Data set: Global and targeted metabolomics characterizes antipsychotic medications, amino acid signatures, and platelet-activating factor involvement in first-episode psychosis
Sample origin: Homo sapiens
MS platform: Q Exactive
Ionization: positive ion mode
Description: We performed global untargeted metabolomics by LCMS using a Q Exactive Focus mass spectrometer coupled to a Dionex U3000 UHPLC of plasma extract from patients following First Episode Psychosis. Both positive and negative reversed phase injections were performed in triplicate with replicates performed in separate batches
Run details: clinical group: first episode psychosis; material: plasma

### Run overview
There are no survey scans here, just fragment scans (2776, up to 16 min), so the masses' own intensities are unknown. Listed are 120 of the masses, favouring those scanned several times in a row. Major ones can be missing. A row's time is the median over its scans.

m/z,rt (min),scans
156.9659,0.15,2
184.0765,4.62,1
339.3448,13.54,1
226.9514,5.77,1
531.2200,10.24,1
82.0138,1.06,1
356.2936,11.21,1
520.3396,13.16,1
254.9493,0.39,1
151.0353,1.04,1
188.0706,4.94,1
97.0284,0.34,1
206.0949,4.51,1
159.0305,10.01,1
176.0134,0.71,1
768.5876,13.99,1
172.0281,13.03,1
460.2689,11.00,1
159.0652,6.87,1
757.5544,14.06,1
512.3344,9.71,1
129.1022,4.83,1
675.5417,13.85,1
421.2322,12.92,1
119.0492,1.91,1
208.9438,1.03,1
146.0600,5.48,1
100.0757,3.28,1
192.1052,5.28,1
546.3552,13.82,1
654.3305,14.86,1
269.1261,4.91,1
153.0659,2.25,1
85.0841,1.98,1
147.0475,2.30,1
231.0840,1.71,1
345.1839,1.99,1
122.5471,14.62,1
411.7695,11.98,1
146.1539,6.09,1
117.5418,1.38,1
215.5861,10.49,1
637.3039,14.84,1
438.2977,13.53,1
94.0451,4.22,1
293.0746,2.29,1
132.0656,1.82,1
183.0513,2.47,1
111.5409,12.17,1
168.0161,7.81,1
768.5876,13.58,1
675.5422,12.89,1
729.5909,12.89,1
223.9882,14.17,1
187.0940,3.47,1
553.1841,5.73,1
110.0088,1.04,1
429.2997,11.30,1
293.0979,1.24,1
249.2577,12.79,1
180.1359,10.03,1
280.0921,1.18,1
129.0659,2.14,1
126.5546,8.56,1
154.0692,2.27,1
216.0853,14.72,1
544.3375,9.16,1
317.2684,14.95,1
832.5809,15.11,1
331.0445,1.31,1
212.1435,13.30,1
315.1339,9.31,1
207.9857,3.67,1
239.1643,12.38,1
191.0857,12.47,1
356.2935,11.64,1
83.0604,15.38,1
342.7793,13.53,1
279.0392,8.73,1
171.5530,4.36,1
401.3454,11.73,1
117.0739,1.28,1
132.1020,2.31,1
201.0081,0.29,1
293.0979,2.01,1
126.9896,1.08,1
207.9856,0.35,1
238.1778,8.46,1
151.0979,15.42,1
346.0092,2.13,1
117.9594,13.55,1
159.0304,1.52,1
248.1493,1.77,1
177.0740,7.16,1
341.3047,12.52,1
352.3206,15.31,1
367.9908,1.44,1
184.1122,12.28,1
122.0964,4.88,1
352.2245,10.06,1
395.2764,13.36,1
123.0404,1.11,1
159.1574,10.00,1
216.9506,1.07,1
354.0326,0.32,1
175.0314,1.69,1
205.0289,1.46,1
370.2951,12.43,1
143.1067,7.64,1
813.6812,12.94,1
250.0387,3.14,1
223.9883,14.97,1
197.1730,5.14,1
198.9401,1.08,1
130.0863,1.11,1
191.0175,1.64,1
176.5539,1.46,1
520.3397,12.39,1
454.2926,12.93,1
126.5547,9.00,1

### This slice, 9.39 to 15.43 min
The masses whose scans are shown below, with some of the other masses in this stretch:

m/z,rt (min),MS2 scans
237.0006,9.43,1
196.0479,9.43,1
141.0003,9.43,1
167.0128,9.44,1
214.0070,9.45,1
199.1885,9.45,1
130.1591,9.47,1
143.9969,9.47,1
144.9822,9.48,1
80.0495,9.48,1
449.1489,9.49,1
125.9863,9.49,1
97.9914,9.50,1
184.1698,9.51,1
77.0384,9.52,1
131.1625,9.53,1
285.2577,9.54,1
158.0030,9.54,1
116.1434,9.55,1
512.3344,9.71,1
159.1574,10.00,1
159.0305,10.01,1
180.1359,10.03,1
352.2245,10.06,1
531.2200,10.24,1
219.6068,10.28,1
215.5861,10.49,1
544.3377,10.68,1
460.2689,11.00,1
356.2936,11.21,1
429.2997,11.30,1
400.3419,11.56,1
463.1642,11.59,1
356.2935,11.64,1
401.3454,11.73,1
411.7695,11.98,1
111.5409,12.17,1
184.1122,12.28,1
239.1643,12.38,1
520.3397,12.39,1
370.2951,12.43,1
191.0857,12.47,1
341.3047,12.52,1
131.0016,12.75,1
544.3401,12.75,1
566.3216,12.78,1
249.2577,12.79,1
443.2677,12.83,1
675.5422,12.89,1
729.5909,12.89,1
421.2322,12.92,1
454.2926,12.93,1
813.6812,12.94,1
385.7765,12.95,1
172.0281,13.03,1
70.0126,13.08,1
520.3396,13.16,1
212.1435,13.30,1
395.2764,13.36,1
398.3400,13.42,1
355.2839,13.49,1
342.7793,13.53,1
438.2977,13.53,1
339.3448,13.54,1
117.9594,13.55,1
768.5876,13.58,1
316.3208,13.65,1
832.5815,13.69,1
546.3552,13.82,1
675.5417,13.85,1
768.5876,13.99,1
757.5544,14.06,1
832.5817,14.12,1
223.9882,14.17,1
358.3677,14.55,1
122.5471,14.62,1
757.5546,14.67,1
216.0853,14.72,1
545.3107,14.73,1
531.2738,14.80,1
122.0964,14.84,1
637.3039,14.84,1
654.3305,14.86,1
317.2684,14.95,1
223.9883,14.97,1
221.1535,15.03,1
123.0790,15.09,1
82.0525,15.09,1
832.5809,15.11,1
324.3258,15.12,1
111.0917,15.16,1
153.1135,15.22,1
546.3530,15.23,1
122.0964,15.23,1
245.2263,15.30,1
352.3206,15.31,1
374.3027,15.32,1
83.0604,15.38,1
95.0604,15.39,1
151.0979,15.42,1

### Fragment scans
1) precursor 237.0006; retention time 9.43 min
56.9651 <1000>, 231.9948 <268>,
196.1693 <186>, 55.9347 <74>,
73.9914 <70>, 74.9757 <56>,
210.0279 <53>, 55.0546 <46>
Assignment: Likely calcium adduct ion: CaC8H9N2O2S+.

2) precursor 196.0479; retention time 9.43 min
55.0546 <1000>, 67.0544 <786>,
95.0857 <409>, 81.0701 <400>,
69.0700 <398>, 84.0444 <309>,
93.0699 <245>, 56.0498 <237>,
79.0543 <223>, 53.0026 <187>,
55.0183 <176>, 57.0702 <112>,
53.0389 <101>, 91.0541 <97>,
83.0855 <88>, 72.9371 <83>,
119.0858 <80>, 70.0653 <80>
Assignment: Fragments with one fitting formula: 91.0541 C7H7+, 84.0444 C4H6NO+, 56.0498 C3H6N+, 55.0183 C3H3O+, 53.0389 C4H5+. Formula: undetermined. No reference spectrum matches.

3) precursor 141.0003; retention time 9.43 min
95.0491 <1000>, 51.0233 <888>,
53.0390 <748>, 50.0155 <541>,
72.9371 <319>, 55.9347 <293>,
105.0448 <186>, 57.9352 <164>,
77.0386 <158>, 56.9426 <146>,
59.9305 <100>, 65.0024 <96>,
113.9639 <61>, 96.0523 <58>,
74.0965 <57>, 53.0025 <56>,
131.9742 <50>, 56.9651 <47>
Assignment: Composition C6H5O2S+; not identified further. Class: Benzene and substituted derivatives.
Peak formulas, by exact mass: 77.0386 C6H5+ (loss of O2S); 65.0024 C4HO+ (loss of C2H4OS); 53.0390 C4H5+ (loss of C2O2S); 53.0025 C3HO+ (loss of C3H4OS); 51.0233 C4H3+ (loss of C2H2O2S); 50.0155 C4H2+•

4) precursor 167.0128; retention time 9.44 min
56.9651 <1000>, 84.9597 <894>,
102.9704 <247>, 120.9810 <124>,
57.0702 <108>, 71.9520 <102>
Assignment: Likely inorganic or metal-containing ion.

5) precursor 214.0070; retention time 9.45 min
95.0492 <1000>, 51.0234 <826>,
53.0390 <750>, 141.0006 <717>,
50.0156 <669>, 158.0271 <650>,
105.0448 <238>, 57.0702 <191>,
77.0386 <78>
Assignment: Formula: undetermined. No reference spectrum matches.

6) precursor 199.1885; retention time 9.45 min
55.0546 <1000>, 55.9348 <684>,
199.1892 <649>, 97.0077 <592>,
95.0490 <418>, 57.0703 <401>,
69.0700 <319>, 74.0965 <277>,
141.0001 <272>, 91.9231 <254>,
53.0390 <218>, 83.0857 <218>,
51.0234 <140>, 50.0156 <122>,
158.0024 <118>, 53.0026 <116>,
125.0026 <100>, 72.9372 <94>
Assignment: Likely formula C12H23NO ([M+H]+, ion C12H24NO+). The selected precursor is its M+1 isotope peak.

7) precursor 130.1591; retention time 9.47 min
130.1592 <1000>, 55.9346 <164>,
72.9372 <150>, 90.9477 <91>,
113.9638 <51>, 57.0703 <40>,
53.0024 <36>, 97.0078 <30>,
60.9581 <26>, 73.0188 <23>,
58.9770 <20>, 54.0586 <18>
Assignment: Ion formula probably C8H20N+.

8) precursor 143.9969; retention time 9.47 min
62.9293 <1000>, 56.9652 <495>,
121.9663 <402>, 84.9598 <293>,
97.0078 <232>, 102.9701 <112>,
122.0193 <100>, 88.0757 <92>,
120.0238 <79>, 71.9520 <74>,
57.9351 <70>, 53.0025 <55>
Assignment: Likely inorganic or metal-containing ion.

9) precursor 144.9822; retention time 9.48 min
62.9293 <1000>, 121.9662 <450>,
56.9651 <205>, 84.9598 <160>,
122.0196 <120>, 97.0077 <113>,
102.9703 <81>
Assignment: Likely inorganic or metal-containing ion. A better scan would help confirm this.

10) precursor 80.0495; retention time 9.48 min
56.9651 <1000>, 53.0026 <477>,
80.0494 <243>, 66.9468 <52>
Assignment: Ion formula probably C5H6N+. Some main peaks are unassigned, so the spectrum may be mixed.

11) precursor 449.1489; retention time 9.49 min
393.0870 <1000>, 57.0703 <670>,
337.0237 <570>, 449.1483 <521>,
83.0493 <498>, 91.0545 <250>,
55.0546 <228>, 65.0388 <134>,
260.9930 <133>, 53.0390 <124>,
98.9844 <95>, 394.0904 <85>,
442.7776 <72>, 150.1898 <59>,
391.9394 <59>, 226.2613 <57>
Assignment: Tentatively CC(C)(C)c1ccc(OP2(=O)OCC3(COP(=O)(O)OC3)CO2)c(C(C)(C)C)c1 (C19H30O8P2, [M+H]+).
Peak formulas, by exact mass: 449.1483 C19H31O8P2+ precursor; 393.0870 C15H23O8P2+ (loss of C4H8); 337.0237 C11H15O8P2+ (loss of C8H16); 260.9930 C5H11O8P2+ (loss of C14H20); 98.9844 H4O4P+; 91.0545 C7H7+; 83.0493 C5H7O+; 65.0388 C5H5+; 57.0703 C4H9+; 55.0546 C4H7+; 53.0390 C4H5+
Structure candidates for C19H30O8P2 [M+H]+, most likely first: CC(C)(C)c1ccc(OP2(=O)OCC3(COP(=O)(O)OC3)CO2)c(C(C)(C)C)c1 (56%); none of these (44%)

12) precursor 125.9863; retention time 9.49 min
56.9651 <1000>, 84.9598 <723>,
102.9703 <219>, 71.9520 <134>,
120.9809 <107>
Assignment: Likely inorganic or metal-containing ion.

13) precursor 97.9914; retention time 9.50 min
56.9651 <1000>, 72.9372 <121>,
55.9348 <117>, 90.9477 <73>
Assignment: Likely inorganic or metal-containing ion.

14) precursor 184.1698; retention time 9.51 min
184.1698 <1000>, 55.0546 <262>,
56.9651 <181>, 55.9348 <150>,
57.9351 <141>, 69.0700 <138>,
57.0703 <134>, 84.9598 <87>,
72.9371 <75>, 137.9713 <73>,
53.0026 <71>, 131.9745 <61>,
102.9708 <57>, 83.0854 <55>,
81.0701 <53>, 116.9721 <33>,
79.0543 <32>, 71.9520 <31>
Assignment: Ion formula probably C11H22NO+.

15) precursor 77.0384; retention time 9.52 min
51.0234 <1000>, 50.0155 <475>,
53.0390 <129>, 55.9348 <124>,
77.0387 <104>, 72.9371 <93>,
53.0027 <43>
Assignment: Tentatively Phenol, Oc1ccccc1 (C6H6O, [M+H-H2O]+).
Peak formulas, by exact mass: 77.0387 C6H5+ precursor; 51.0234 C4H3+ (loss of C2H2); 50.0155 C4H2+•
Structure candidates for C6H6O [M+H-H2O]+, most likely first: Phenol, Oc1ccccc1 (68%); none of these (32%)

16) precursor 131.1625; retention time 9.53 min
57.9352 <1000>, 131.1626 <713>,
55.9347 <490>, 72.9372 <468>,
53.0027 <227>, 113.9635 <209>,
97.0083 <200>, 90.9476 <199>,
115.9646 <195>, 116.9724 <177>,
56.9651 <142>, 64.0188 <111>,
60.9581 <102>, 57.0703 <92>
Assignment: Likely inorganic or metal-containing ion.

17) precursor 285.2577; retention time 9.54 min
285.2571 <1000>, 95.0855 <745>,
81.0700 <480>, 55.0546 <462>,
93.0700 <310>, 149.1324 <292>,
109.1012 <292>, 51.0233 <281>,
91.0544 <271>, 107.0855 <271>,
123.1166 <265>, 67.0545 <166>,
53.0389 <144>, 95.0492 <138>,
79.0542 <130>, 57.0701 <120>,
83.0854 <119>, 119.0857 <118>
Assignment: Composition C21H33+; not identified further.
Peak formulas, by exact mass: 285.2571 C21H33+ precursor; 149.1324 C11H17+ (loss of C10H16); 123.1166 C9H15+ (loss of C12H18); 119.0857 C9H11+ (loss of C12H22); 109.1012 C8H13+ (loss of C13H20); 107.0855 C8H11+ (loss of C13H22); 95.0855 C7H11+ (loss of C14H22); 93.0700 C7H9+ (loss of C14H24); 91.0544 C7H7+ (loss of C14H26); 83.0854 C6H11+; 81.0700 C6H9+; 79.0542 C6H7+; 67.0545 C5H7+; 57.0701 C4H9+; 55.0546 C4H7+; 53.0389 C4H5+; 51.0233 C4H3+

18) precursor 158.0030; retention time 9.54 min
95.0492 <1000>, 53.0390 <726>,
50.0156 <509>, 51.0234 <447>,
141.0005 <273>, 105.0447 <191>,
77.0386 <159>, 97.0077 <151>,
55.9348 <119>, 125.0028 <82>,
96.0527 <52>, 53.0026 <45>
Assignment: Formula: undetermined. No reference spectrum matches.

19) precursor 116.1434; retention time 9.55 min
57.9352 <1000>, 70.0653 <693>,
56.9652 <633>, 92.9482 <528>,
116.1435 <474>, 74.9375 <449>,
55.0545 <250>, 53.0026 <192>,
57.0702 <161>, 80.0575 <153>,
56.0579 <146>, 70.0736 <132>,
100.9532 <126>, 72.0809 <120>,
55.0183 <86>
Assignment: Losses from the precursor: C3H9N to 57.0702. Fragments with one fitting formula: 72.0809 C4H10N+, 57.0702 C4H9+. Formula: undetermined. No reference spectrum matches.

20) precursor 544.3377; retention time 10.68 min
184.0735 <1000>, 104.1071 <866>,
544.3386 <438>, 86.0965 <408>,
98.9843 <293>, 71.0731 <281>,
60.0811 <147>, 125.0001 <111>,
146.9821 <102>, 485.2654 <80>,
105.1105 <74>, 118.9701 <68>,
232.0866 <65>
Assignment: Lipid LPC 20:4 (C28H50NO7P, [M+H]+); chains and positions are not fixed.
Peak formulas, by exact mass: 544.3386 C28H51NO7P+ precursor; 485.2654 C25H42O7P+ (loss of C3H9N); 184.0735 C5H15NO4P+; 125.0001 C2H6O4P+; 104.1071 C5H14NO+; 98.9843 H4O4P+; 86.0965 C5H12N+; 60.0811 C3H10N+

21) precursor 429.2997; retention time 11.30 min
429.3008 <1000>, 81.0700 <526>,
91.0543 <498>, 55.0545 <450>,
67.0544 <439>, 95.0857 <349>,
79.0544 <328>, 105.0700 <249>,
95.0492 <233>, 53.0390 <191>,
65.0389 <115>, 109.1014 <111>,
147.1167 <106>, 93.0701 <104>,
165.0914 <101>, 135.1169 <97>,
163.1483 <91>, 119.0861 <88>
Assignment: Composition C27H41O4+; not identified further.
Peak formulas, by exact mass: 429.3008 C27H41O4+ precursor; 165.0914 C10H13O2+; 163.1483 C12H19+; 147.1167 C11H15+; 135.1169 C10H15+; 119.0861 C9H11+; 109.1014 C8H13+; 105.0700 C8H9+; 95.0857 C7H11+; 95.0492 C6H7O+; 93.0701 C7H9+; 91.0543 C7H7+; 81.0700 C6H9+; 79.0544 C6H7+; 67.0544 C5H7+; 65.0389 C5H5+; 55.0545 C4H7+; 53.0390 C4H5+

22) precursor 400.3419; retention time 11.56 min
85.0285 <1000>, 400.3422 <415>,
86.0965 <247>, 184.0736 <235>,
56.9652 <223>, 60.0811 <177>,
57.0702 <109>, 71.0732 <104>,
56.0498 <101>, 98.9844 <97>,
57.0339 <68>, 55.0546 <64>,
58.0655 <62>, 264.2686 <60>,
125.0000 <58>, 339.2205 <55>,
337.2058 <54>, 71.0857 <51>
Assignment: Composition C23H46NO4+; not identified further. Class: Fatty Acyls.
Peak formulas, by exact mass: 400.3422 C23H46NO4+ precursor; 264.2686 C18H34N+ (loss of C5H12O4); 86.0965 C5H12N+; 85.0285 C4H5O2+; 71.0857 C5H11+; 60.0811 C3H10N+; 58.0655 C3H8N+; 57.0702 C4H9+; 57.0339 C3H5O+; 56.0498 C3H6N+; 55.0546 C4H7+

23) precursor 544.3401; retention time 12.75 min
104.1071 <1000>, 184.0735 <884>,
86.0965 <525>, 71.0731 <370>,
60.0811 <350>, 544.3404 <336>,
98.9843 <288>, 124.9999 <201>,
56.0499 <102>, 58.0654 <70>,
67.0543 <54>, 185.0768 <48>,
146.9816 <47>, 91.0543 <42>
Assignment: Tentatively the lipid LPC 20:4 (C28H50NO7P, [M+H]+).
Peak formulas, by exact mass: 544.3404 C28H51NO7P+ precursor; 184.0735 C5H15NO4P+; 124.9999 C2H6O4P+; 104.1071 C5H14NO+; 98.9843 H4O4P+; 91.0543 C7H7+; 86.0965 C5H12N+; 67.0543 C5H7+; 60.0811 C3H10N+; 58.0654 C3H8N+; 56.0499 C3H6N+

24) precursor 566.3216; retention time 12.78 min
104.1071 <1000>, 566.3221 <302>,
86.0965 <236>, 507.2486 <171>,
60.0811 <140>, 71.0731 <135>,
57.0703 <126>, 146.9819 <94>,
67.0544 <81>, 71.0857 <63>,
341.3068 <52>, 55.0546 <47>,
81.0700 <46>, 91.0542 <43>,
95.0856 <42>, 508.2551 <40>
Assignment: Comes out with scan 23, and together they fit one molecule, C28H50NO7P, as [M+H]+ there and [M+Na]+ here. So this ion is probably C28H50NNaO7P+.
Peak formulas, by exact mass: 566.3221 C28H50NNaO7P+ precursor; 507.2486 C25H41NaO7P+ (loss of C3H9N); 146.9819 C2H5NaO4P+; 104.1071 C5H14NO+; 95.0856 C7H11+; 86.0965 C5H12N+; 81.0700 C6H9+; 71.0857 C5H11+; 60.0811 C3H10N+; 57.0703 C4H9+

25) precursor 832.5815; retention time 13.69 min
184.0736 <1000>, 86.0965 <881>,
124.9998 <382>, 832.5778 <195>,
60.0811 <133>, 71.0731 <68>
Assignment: Composition C46H84NNaO8P+; not identified further. Class: Glycerophospholipids. Another ion of the same compound would help confirm this.
Peak formulas, by exact mass: 832.5778 C46H84NNaO8P+ precursor; 86.0965 C5H12N+; 60.0811 C3H10N+

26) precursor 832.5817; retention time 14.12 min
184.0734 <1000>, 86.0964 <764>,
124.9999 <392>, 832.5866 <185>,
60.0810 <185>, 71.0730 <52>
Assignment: Composition C46H84NNaO8P+; not identified further. Class: Glycerophospholipids. Another ion of the same compound would help confirm this.
Peak formulas, by exact mass: 832.5866 C46H84NNaO8P+ precursor; 86.0964 C5H12N+; 60.0810 C3H10N+

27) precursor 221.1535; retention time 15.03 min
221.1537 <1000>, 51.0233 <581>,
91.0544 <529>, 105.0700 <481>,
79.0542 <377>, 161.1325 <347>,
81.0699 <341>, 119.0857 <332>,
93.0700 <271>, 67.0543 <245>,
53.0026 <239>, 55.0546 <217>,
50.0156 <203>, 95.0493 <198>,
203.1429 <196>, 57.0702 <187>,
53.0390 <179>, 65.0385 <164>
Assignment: Composition C14H21O2+; not identified further.
Peak formulas, by exact mass: 221.1537 C14H21O2+ precursor; 203.1429 C14H19O+ (loss of H2O); 161.1325 C12H17+ (loss of C2H4O2); 119.0857 C9H11+ (loss of C5H10O2); 105.0700 C8H9+ (loss of C6H12O2); 95.0493 C6H7O+ (loss of C8H14O); 93.0700 C7H9+ (loss of C7H12O2); 91.0544 C7H7+ (loss of C7H14O2); 81.0699 C6H9+ (loss of C8H12O2); 79.0542 C6H7+ (loss of C8H14O2); 67.0543 C5H7+ (loss of C9H14O2); 65.0385 C5H5+ (loss of C9H16O2); 57.0702 C4H9+ (loss of C10H12O2); 55.0546 C4H7+ (loss of C10H14O2); 53.0390 C4H5+ (loss of C10H16O2); 53.0026 C3HO+ (loss of C11H20O); 51.0233 C4H3+ (loss of C10H18O2); 50.0156 C4H2+•

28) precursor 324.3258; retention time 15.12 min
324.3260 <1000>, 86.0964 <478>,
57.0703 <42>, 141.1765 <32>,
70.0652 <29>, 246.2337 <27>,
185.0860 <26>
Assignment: Composition C21H42NO+; not identified further.
Peak formulas, by exact mass: 324.3260 C21H42NO+ precursor; 86.0964 C5H12N+; 70.0652 C4H8N+; 57.0703 C4H9+

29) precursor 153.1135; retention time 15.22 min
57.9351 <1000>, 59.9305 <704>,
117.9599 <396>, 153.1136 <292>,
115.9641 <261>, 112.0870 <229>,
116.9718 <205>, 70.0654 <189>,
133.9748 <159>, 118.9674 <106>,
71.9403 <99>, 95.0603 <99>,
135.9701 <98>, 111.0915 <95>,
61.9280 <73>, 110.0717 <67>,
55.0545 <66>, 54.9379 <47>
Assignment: Composition C7H13N4+; not identified further. Another ion of the same compound would help confirm this. Some main peaks are unassigned, so the spectrum may be mixed.

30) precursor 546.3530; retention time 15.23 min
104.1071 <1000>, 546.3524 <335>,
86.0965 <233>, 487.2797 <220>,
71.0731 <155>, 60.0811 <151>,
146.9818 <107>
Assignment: Likely formula C26H54NO7P ([M+Na]+, ion C26H54NNaO7P+). Class: Glycerophospholipids.
Peak formulas, by exact mass: 546.3524 C26H54NNaO7P+ precursor; 487.2797 C23H45NaO7P+ (loss of C3H9N); 146.9818 C2H5NaO4P+; 104.1071 C5H14NO+; 86.0965 C5H12N+; 60.0811 C3H10N+

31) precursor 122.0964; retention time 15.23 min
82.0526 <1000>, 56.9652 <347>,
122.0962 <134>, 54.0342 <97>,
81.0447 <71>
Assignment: Composition C8H12N+; not identified further. Some main peaks are unassigned, so the spectrum may be mixed.

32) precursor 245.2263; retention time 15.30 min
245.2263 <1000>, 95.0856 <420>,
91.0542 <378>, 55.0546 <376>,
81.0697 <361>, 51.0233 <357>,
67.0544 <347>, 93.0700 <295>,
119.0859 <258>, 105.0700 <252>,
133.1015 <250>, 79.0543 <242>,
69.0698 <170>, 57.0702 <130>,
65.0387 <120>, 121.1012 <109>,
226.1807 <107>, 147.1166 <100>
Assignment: Composition C18H29+; not identified further.
Peak formulas, by exact mass: 245.2263 C18H29+ precursor; 147.1166 C11H15+ (loss of C7H14); 133.1015 C10H13+ (loss of C8H16); 121.1012 C9H13+ (loss of C9H16); 119.0859 C9H11+ (loss of C9H18); 105.0700 C8H9+ (loss of C10H20); 95.0856 C7H11+ (loss of C11H18); 93.0700 C7H9+ (loss of C11H20); 91.0542 C7H7+ (loss of C11H22); 81.0697 C6H9+ (loss of C12H20); 79.0543 C6H7+ (loss of C12H22); 69.0698 C5H9+ (loss of C13H20); 67.0544 C5H7+ (loss of C13H22); 65.0387 C5H5+ (loss of C13H24); 57.0702 C4H9+ (loss of C14H20); 55.0546 C4H7+ (loss of C14H22); 51.0233 C4H3+ (loss of C14H26)

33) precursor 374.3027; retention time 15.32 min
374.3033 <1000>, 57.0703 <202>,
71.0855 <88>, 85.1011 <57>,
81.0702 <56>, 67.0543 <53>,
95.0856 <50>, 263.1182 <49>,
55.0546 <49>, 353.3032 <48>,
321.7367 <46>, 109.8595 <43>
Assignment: Composition C22H41NNaO2+; not identified further. Another ion of the same compound would help confirm this.
Peak formulas, by exact mass: 374.3033 C22H41NNaO2+ precursor; 95.0856 C7H11+; 85.1011 C6H13+; 81.0702 C6H9+; 71.0855 C5H11+; 67.0543 C5H7+; 57.0703 C4H9+; 55.0546 C4H7+

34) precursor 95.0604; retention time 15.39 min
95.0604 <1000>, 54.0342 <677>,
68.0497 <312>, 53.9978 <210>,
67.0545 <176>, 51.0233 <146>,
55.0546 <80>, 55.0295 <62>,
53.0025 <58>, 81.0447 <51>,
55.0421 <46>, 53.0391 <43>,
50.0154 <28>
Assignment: Composition C5H7N2+; not identified further.
Peak formulas, by exact mass: 95.0604 C5H7N2+ precursor; 81.0447 C4H5N2+ (loss of CH2); 68.0497 C4H6N+ (loss of HCN); 55.0546 C4H7+ (loss of CN2); 55.0295 C2H3N2+ (loss of C3H4); 54.0342 C3H4N+ (loss of C2H3N); 53.0391 C4H5+ (loss of CH2N2); 51.0233 C4H3+ (loss of CH4N2)

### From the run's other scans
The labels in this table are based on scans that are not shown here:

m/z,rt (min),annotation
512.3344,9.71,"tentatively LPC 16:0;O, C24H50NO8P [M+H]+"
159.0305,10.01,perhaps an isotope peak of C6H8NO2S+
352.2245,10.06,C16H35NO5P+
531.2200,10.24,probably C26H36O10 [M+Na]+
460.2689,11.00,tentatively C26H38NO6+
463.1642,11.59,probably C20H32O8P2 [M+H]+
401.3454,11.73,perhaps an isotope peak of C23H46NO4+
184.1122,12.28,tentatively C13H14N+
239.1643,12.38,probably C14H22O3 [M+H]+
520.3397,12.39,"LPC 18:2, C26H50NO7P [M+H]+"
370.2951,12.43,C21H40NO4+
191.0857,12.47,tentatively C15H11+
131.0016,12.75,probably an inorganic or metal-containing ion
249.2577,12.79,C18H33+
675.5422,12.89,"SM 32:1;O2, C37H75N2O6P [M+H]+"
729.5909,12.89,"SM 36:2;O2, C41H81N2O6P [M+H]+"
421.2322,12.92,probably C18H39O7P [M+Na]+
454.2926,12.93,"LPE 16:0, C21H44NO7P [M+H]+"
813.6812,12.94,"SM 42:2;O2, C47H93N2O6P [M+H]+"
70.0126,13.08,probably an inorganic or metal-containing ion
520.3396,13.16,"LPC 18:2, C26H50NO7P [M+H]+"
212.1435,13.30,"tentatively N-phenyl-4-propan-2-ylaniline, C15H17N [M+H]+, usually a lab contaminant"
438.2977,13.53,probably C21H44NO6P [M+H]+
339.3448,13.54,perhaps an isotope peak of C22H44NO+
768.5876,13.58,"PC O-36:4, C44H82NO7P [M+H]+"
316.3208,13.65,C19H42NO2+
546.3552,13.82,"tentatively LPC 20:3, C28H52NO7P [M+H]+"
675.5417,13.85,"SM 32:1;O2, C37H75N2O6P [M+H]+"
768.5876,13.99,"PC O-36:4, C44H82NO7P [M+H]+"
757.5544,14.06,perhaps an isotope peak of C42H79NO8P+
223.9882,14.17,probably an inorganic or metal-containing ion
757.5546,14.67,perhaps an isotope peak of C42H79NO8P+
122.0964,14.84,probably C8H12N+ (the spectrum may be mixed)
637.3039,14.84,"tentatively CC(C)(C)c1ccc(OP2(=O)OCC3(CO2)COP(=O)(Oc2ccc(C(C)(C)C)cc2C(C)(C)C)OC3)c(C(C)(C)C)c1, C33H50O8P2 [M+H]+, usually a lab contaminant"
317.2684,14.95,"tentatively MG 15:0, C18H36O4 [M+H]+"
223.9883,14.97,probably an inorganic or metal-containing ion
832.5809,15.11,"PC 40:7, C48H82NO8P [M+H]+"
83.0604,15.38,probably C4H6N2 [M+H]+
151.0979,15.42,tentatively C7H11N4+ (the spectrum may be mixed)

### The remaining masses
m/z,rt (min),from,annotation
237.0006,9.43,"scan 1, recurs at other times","probably a calcium adduct ion (perhaps background, or a peak's tail)"
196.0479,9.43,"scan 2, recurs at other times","unknown (perhaps background, or a peak's tail)"
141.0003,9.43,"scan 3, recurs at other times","C6H5O2S+ (perhaps background, or a peak's tail)"
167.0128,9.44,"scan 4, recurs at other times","probably an inorganic or metal-containing ion (perhaps background, or a peak's tail)"
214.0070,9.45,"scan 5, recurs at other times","unknown (perhaps background, or a peak's tail)"
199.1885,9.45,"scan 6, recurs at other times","perhaps an isotope peak of C12H24NO+ (perhaps background, or a peak's tail)"
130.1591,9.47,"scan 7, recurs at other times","tentatively C8H20N+ (perhaps background, or a peak's tail)"
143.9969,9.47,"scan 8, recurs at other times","probably an inorganic or metal-containing ion (perhaps background, or a peak's tail)"
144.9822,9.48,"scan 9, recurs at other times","probably an inorganic or metal-containing ion (perhaps background, or a peak's tail)"
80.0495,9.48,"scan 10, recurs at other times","tentatively C5H6N+ (the spectrum may be mixed) (perhaps background, or a peak's tail)"
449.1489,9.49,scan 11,"tentatively CC(C)(C)c1ccc(OP2(=O)OCC3(COP(=O)(O)OC3)CO2)c(C(C)(C)C)c1, C19H30O8P2 [M+H]+, usually a lab contaminant"
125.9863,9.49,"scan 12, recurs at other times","probably an inorganic or metal-containing ion (perhaps background, or a peak's tail)"
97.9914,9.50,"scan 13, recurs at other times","probably an inorganic or metal-containing ion (perhaps background, or a peak's tail)"
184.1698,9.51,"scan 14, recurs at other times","tentatively C11H22NO+ (perhaps background, or a peak's tail)"
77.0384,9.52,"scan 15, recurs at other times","tentatively Phenol, C6H6O [M+H-H2O]+ (perhaps background, or a peak's tail)"
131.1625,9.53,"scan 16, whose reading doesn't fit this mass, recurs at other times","unknown (perhaps background, or a peak's tail)"
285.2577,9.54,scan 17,C21H33+
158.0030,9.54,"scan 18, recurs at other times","unknown (perhaps background, or a peak's tail)"
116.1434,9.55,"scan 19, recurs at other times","unknown (perhaps background, or a peak's tail)"
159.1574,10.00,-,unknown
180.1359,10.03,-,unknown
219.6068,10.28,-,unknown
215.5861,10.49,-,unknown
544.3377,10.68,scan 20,"LPC 20:4, C28H50NO7P [M+H]+"
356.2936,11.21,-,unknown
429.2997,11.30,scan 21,C27H41O4+
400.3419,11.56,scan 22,C23H46NO4+
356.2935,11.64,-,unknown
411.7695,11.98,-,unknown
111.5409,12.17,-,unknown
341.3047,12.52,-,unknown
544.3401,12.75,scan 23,"tentatively LPC 20:4, C28H50NO7P [M+H]+"
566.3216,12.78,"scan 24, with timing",probably [M+Na]+ of the molecule that gives 544.3401 (tentatively LPC 20:4)
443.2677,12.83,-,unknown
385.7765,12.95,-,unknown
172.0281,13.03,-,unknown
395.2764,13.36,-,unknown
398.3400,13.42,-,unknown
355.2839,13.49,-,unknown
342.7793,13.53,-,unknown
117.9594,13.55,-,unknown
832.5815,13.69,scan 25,probably C46H84NNaO8P+
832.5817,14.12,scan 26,probably C46H84NNaO8P+
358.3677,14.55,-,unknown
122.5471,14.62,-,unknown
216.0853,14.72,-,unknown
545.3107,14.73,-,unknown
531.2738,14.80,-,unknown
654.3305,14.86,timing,"probably [M+NH4]+ of the molecule that gives 637.3039 (C33H50O8P2), usually a lab contaminant"
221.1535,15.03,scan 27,C14H21O2+
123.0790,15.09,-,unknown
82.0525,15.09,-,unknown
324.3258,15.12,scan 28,C21H42NO+
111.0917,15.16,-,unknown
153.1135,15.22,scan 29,probably C7H13N4+ (the spectrum may be mixed)
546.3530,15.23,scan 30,probably C26H54NO7P [M+Na]+
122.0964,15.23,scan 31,probably C8H12N+ (the spectrum may be mixed)
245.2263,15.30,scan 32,C18H29+
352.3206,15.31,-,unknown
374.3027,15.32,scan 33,probably C22H41NNaO2+
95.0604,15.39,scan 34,C5H7N2+

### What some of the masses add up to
- At 12.75 min, 2 masses probably come from one molecule, tentatively LPC 20:4 (C28H50NO7P): 544.3401 [M+H]+ and 566.3216 [M+Na]+.
- At 14.84 min, 2 masses probably come from one molecule, tentatively CC(C)(C)c1ccc(OP2(=O)OCC3(CO2)COP(=O)(Oc2ccc(C(C)(C)C)cc2C(C)(C)C)OC3)c(C(C)(C)C)c1 (C33H50O8P2), usually a lab contaminant: 637.3039 [M+H]+ and 654.3305 [M+NH4]+.